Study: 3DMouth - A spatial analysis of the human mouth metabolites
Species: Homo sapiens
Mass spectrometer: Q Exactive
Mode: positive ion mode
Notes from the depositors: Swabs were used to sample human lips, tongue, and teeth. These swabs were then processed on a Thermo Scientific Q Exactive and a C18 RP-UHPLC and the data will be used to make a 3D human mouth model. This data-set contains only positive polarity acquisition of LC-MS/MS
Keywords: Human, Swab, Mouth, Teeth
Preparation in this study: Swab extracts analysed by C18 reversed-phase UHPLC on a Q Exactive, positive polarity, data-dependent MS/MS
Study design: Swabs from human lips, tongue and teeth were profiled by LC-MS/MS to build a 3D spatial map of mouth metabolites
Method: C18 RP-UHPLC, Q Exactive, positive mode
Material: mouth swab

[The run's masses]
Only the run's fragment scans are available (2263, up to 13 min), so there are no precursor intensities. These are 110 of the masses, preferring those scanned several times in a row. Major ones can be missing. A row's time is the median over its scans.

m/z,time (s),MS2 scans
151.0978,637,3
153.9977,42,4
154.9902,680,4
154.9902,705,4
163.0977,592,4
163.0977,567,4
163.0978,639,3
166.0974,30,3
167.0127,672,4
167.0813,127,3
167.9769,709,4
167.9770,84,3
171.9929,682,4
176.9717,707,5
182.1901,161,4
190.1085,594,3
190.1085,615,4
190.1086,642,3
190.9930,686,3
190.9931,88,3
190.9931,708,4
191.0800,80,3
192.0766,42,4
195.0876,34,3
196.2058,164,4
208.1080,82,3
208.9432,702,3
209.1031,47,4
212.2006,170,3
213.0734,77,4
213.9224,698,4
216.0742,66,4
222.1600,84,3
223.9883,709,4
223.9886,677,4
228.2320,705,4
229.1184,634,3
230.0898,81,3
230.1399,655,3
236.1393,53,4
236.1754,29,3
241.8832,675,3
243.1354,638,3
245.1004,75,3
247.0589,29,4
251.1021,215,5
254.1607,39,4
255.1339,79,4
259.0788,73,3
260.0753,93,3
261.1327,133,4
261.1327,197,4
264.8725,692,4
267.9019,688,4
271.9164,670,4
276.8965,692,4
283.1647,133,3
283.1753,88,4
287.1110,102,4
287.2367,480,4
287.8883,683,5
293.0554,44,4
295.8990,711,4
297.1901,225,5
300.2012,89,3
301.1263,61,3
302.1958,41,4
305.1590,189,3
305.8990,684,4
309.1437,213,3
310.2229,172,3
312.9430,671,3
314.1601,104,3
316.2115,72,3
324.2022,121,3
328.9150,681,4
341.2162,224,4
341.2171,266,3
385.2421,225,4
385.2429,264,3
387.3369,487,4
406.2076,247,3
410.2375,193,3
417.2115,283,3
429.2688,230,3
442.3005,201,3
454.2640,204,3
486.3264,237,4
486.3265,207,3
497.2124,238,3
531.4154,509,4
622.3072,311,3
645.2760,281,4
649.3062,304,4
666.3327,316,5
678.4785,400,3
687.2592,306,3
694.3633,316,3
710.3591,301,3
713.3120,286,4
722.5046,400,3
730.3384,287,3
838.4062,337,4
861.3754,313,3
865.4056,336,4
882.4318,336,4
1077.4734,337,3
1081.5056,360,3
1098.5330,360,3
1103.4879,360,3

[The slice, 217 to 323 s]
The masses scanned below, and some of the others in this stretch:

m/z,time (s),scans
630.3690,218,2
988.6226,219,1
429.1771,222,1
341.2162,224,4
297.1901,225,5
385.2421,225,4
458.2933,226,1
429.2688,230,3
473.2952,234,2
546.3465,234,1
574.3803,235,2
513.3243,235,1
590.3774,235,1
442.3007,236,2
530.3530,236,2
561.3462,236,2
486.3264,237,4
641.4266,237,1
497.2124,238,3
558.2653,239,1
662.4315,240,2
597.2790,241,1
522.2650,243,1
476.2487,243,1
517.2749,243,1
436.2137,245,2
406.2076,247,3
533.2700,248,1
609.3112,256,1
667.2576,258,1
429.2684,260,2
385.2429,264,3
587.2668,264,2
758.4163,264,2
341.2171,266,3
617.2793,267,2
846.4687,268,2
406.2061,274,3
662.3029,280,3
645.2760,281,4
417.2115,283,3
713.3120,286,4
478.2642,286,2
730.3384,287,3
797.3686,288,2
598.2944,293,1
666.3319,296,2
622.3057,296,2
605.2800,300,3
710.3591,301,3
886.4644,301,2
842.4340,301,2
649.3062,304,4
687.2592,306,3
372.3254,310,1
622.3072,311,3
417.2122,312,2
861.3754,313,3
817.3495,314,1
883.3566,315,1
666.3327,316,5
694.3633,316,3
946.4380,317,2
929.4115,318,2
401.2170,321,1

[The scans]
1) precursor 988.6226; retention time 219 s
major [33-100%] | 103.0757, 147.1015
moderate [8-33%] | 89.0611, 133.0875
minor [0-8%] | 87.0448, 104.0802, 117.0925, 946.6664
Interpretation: By mass alone: 117.0925 C6H13O2+, 89.0611 C4H9O2+. Often a marker: 89.0611 (polyethylene glycol unit); isomers are possible.

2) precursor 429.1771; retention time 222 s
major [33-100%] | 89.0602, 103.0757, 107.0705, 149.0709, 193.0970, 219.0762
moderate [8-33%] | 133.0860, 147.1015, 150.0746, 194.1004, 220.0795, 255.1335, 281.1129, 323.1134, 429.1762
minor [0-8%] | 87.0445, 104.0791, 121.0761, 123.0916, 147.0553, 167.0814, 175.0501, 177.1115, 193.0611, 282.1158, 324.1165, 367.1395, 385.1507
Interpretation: Ion formula probably C21H25N4O6+. (p = 0.56).
Annotated peaks: 103.0757: C5H11O2+; 107.0705: C4H11O3+; 147.0553: C8H7N2O+; 147.1015: C7H15O3+; 149.0709: C8H9N2O+; 175.0501: C9H7N2O2+; 193.0970: C10H13N2O2+; 219.0762: C11H11N2O3+; 255.1335: C12H19N2O4+ (loss of C9H6N2O2); 281.1129: C13H17N2O5+ (loss of C8H8N2O); 323.1134: C17H15N4O3+ (loss of C4H10O3); 429.1762: precursor
Ranked candidates for C21H24N4O6 [M+H]+: Cc1ccc(NC(=O)Nc2ccc(C)c(NC(=O)OCCOCCO)c2)cc1N=C=O (in silico) 14%; not listed 86%

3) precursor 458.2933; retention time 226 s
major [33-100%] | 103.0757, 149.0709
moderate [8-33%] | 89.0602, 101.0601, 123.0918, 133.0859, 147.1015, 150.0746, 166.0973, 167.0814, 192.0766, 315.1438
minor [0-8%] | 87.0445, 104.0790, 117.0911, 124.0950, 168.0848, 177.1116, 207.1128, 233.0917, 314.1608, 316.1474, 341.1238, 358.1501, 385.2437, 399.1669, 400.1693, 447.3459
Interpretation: By mass alone: 123.0918 C7H11N2+, 89.0602 C4H9O2+, 87.0445 C4H7O2+. Often a marker: 89.0602 (polyethylene glycol unit); isomers are possible.

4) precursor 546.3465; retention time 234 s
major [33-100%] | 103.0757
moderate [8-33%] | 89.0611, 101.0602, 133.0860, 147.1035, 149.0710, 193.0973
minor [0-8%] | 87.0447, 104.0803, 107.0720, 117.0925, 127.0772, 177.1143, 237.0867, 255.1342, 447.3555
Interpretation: The ion is C24H52NO12+. (p = 0.96).
Annotated peaks: 87.0447: C4H7O2+; 89.0611: C4H9O2+; 101.0602: C5H9O2+; 103.0757: C5H11O2+; 117.0925: C6H13O2+

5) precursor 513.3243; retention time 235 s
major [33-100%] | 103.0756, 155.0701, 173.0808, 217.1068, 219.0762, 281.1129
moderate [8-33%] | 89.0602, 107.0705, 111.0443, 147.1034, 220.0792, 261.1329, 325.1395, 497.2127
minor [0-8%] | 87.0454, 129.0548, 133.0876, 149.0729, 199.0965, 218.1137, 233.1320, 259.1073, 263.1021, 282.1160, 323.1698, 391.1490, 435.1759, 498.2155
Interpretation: Likely formula C24H48O11 ([M+H]+, ion C24H49O11+). A better scan would help confirm this. (p = 0.83).
Annotated peaks: 87.0454: C4H7O2+; 89.0602: C4H9O2+; 103.0756: C5H11O2+; 107.0705: C4H11O3+; 111.0443: C6H7O2+; 129.0548: C6H9O3+; 173.0808: C8H13O4+; 199.0965: C10H15O4+; 217.1068: C10H17O5+; 233.1320: C18H17+; 261.1329: C12H21O6+; 323.1698: C14H27O8+ (loss of C10H22O3)
Ranked candidates for C24H48O11 [M+H]+: C=CCOCCOCCOCCOCCOCCOCCOCCOCCOCCOCCOC 12%; not listed 88%

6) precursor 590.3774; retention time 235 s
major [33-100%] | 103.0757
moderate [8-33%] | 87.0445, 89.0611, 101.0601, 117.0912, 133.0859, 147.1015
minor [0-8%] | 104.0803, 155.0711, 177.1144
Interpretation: Ion formula probably C26H56NO13+. The call may need more than this one scan. (p = 0.54).
Annotated peaks: 87.0445: C4H7O2+; 89.0611: C4H9O2+; 101.0601: C5H9O2+; 103.0757: C5H11O2+; 117.0912: C6H13O2+; 147.1015: C7H15O3+

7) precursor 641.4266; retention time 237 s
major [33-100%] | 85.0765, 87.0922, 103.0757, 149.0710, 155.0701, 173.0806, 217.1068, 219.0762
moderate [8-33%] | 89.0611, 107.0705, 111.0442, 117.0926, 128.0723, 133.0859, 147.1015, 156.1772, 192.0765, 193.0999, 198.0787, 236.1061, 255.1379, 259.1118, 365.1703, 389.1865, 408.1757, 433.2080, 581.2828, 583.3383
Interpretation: By mass alone: 107.0705 C4H11O3+, 89.0611 C4H9O2+, 87.0922 C4H11N2+, 85.0765 C4H9N2+. Often a marker: 89.0611 (polyethylene glycol unit); isomers are possible.

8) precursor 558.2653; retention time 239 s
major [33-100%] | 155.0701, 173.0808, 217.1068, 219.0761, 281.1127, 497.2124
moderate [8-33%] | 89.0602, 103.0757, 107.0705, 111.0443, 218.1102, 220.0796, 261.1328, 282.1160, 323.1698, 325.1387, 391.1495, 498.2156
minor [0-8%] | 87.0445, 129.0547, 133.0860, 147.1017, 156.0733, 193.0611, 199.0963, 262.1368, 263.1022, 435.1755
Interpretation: By mass alone: 107.0705 C4H11O3+, 89.0602 C4H9O2+. Often a marker: 89.0602 (polyethylene glycol unit); isomers are possible.

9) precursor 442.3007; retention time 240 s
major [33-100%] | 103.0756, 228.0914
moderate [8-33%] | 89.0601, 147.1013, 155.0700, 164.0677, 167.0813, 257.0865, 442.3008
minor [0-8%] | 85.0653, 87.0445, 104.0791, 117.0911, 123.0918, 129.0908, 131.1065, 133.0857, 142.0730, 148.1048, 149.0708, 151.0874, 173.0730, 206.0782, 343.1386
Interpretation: Ion formula probably C20H44NO9+. (p = 0.56).
Annotated peaks: 87.0445: C4H7O2+; 89.0601: C4H9O2+; 103.0756: C5H11O2+; 117.0911: C6H13O2+; 129.0908: C7H13O2+; 147.1013: C7H15O3+; 257.0865: C8H17O9+ (loss of C12H27N); 442.3008: precursor
Ranked candidates for C20H40O9 [M+NH4]+: C=CCOCCOCCOCCOCCOCCOCCOCCOCCOC 40%; not listed 60%

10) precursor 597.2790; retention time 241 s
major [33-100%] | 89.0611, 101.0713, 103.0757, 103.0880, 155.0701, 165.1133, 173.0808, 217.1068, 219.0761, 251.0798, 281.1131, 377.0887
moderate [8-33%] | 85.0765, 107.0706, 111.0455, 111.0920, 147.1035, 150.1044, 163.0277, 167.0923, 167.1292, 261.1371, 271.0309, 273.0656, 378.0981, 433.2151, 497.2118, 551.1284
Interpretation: By mass alone: 111.0920 C6H11N2+, 111.0455 C6H7O2+, 107.0706 C4H11O3+, 103.0880 C4H11N2O+, 101.0713 C4H9N2O+, 89.0611 C4H9O2+, 85.0765 C4H9N2+. Often a marker: 89.0611 (polyethylene glycol unit); isomers are possible.

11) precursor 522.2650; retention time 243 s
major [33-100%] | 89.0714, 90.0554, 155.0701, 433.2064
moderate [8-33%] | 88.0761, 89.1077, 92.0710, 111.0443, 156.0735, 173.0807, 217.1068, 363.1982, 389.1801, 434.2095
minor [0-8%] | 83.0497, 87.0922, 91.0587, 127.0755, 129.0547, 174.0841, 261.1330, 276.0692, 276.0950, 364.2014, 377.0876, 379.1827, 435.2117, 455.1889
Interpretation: By mass alone: 92.0710 C3H10NO2+, 90.0554 C3H8NO2+, 89.1077 C4H13N2+, 89.0714 C3H9N2O+, 88.0761 C4H10NO+, 87.0922 C4H11N2+.

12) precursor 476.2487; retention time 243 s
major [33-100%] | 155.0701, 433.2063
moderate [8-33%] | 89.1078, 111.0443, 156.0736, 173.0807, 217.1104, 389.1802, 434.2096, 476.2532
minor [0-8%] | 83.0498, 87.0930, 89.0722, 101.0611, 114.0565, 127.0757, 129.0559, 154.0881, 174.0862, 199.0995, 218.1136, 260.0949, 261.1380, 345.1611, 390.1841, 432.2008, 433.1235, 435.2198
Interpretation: Ion formula probably C22H38NO10+. This ion alone may not settle the call. (p = 0.84).
Annotated peaks: 83.0498: C5H7O+; 111.0443: C6H7O2+; 173.0807: C8H13O4+; 389.1802: C18H29O9+ (loss of C4H9NO); 433.2063: C20H33O10+ (loss of C2H5N); 476.2532: precursor

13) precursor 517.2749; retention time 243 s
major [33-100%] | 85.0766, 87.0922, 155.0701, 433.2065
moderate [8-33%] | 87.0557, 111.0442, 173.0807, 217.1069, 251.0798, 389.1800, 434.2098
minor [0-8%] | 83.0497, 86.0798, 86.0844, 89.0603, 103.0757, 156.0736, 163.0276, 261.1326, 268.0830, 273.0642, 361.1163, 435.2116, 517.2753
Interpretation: By mass alone: 87.0922 C4H11N2+, 87.0557 C3H7N2O+, 85.0766 C4H9N2+.

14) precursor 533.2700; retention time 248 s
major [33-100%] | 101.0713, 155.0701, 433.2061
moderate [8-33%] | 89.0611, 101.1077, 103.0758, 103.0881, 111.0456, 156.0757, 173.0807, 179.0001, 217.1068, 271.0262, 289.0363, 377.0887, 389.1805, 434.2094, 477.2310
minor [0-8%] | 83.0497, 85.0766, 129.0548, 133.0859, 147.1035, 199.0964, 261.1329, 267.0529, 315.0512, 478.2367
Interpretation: By mass alone: 103.0881 C4H11N2O+, 101.1077 C5H13N2+, 101.0713 C4H9N2O+, 89.0611 C4H9O2+, 85.0766 C4H9N2+.

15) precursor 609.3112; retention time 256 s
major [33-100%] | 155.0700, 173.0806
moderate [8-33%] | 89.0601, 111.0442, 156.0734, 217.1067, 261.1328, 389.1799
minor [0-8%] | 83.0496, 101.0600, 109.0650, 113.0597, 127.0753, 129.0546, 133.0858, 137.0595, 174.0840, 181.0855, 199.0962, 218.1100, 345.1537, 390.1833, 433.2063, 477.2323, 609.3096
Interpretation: Ion formula probably C28H49O14+. (p = 0.85).
Annotated peaks: 83.0496: C5H7O+; 89.0601: C4H9O2+; 111.0442: C6H7O2+; 127.0753: C7H11O2+; 129.0546: C6H9O3+; 137.0595: C8H9O2+; 173.0806: C8H13O4+; 199.0962: C10H15O4+; 217.1067: C10H17O5+; 261.1328: C12H21O6+; 389.1799: C18H29O9+; 433.2063: C20H33O10+ (loss of C8H16O4); 477.2323: C22H37O11+ (loss of C6H12O3); 609.3096: precursor

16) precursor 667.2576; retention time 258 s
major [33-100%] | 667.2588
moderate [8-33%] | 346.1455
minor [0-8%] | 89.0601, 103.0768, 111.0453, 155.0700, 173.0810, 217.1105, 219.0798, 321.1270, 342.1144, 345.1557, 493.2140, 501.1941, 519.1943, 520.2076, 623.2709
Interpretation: By mass alone: 111.0453 C6H7O2+, 103.0768 C5H11O2+, 89.0601 C4H9O2+. Often a marker: 89.0601 (polyethylene glycol unit); isomers are possible.

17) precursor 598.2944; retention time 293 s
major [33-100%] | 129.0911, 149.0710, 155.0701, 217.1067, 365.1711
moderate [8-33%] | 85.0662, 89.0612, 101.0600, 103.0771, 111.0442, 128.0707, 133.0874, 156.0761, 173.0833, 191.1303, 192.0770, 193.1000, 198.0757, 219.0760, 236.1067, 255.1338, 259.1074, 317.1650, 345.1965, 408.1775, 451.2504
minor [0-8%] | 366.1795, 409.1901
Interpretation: By mass alone: 89.0612 C4H9O2+, 85.0662 C5H9O+. Often a marker: 89.0612 (polyethylene glycol unit); isomers are possible.

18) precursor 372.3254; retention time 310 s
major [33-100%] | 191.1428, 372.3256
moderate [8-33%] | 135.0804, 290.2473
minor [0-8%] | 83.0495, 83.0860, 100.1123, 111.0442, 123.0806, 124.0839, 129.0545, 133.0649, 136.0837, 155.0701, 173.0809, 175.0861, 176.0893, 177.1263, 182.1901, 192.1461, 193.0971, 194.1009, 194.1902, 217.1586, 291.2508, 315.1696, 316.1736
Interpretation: Likely formula C25H41NO ([M+H]+, ion C25H42NO+). (p = 0.90).
Annotated peaks: 83.0860: C6H11+; 123.0806: C8H11O+; 133.0649: C9H9O+; 135.0804: C9H11O+; 182.1901: C12H24N+ (loss of C13H18O); 191.1428: C13H19O+ (loss of C12H23N); 290.2473: C19H32NO+ (loss of C6H10); 372.3256: precursor

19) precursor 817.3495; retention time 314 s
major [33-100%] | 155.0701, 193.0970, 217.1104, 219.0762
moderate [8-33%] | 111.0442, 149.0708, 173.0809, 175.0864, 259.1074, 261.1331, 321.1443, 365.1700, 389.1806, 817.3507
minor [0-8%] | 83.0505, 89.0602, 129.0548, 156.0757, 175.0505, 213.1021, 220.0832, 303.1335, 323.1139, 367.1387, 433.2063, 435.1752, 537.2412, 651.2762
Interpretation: By mass alone: 89.0602 C4H9O2+, 83.0505 C5H7O+.

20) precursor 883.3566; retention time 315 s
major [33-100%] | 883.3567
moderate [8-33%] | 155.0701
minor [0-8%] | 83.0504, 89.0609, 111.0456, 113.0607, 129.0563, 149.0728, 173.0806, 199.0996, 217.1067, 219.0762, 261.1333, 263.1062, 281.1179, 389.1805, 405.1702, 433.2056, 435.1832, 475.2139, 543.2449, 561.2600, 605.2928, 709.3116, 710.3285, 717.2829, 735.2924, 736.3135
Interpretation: By mass alone: 111.0456 C6H7O2+, 83.0504 C5H7O+.

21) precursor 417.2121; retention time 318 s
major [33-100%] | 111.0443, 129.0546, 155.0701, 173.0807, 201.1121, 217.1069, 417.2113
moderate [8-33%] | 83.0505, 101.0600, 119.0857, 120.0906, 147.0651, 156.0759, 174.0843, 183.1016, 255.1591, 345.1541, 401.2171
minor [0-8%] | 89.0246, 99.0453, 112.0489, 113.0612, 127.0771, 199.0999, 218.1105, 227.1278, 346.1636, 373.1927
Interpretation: Ion formula probably C20H33O9+. May be an in-source fragment. (p = 0.89).
Annotated peaks: 83.0505: C5H7O+; 99.0453: C5H7O2+; 101.0600: C5H9O2+; 111.0443: C6H7O2+; 119.0857: C9H11+; 129.0546: C6H9O3+; 147.0651: C6H11O4+; 173.0807: C8H13O4+; 183.1016: C10H15O3+; 201.1121: C10H17O4+; 217.1069: C10H17O5+; 227.1278: C12H19O4+ (loss of C8H14O5); 255.1591: C14H23O4+ (loss of C6H10O5); 345.1541: C16H25O8+ (loss of C4H8O); 417.2113: precursor

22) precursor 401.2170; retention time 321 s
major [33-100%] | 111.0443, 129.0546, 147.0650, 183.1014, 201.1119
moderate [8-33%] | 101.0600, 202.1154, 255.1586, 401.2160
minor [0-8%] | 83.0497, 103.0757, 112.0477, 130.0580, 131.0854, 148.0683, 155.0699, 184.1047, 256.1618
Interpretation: The ion is C20H33O8+. (p = 1.00).
Annotated peaks: 83.0497: C5H7O+; 101.0600: C5H9O2+; 103.0757: C5H11O2+; 111.0443: C6H7O2+; 129.0546: C6H9O3+; 147.0650: C6H11O4+; 183.1014: C10H15O3+; 201.1119: C10H17O4+; 255.1586: C14H23O4+ (loss of C6H10O4); 401.2160: precursor

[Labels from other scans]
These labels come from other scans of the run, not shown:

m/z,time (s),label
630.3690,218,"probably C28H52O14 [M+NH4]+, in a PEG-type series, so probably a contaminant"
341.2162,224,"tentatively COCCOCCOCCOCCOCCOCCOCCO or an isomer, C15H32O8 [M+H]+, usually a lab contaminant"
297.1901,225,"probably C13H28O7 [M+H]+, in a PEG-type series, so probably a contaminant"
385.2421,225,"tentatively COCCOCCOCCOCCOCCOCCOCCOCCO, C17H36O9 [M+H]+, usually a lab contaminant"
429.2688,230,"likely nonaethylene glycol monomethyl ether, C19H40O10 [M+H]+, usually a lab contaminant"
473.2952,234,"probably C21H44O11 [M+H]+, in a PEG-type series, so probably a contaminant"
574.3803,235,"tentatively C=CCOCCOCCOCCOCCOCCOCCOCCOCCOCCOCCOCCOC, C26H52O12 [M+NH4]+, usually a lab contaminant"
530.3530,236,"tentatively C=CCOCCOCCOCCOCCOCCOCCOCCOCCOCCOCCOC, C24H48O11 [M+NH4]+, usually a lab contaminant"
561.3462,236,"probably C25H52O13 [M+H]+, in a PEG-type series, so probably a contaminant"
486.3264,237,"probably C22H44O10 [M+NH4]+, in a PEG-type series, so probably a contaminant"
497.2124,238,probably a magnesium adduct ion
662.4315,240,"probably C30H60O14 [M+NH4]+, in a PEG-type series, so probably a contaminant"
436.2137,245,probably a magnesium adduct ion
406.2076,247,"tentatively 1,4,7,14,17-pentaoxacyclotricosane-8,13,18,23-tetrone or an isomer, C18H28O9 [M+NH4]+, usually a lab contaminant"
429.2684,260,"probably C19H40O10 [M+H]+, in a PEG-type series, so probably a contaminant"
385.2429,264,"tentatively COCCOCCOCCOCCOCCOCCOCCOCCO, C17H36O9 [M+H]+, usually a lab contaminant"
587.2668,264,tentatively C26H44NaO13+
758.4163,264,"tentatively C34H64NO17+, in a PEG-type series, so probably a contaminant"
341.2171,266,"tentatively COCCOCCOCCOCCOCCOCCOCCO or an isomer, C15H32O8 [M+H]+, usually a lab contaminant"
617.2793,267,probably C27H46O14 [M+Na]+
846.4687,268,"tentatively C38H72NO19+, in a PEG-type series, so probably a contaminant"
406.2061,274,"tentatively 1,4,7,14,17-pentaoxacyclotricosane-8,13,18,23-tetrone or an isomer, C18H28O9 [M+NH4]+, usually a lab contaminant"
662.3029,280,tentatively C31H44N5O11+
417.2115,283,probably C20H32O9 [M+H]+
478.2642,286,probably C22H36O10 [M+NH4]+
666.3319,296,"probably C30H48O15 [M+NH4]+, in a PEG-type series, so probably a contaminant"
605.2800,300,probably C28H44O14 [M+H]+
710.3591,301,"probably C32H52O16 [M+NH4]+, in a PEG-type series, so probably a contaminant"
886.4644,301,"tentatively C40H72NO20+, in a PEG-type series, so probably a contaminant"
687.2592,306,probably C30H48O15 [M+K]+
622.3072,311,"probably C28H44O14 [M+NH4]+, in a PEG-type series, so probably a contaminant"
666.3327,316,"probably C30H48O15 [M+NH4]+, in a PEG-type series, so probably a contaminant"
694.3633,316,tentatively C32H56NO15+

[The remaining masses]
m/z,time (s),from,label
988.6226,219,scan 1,unknown
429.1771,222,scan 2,tentatively C21H25N4O6+
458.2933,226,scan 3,unknown
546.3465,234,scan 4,C24H52NO12+
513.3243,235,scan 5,"probably C24H48O11 [M+H]+, in a PEG-type series, so probably a contaminant"
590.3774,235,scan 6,tentatively C26H56NO13+
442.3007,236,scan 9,"tentatively C20H44NO9+, in a PEG-type series, so probably a contaminant"
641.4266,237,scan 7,unknown
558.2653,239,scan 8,unknown
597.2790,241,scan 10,unknown
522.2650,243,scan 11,unknown
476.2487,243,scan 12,tentatively C22H38NO10+
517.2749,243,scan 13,unknown
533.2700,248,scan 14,unknown
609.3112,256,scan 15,"tentatively C28H49O14+, in a PEG-type series, so probably a contaminant"
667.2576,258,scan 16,unknown
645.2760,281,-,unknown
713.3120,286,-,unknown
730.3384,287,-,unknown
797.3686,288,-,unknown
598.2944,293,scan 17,unknown
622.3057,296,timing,probably [M+NH4]+ of the molecule that gives 605.2800 (C28H44O14)
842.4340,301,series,"likely a PEG-type polymer or detergent, in a series with steps of C2H4O"
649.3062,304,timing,probably [M+H]+ of the molecule that gives 687.2592 (C30H48O15)
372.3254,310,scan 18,probably C25H41NO [M+H]+
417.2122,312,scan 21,tentatively C20H33O9+
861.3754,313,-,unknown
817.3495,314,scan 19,unknown
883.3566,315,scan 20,unknown
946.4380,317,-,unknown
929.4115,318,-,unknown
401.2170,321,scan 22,C20H33O8+

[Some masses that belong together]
- At 300 s, 2 masses probably come from one molecule, C28H44O14: 605.2800 [M+H]+ and 622.3057 [M+NH4]+.
- At 306 s, 2 masses probably come from one molecule, C30H48O15: 687.2592 [M+K]+ and 649.3062 [M+H]+.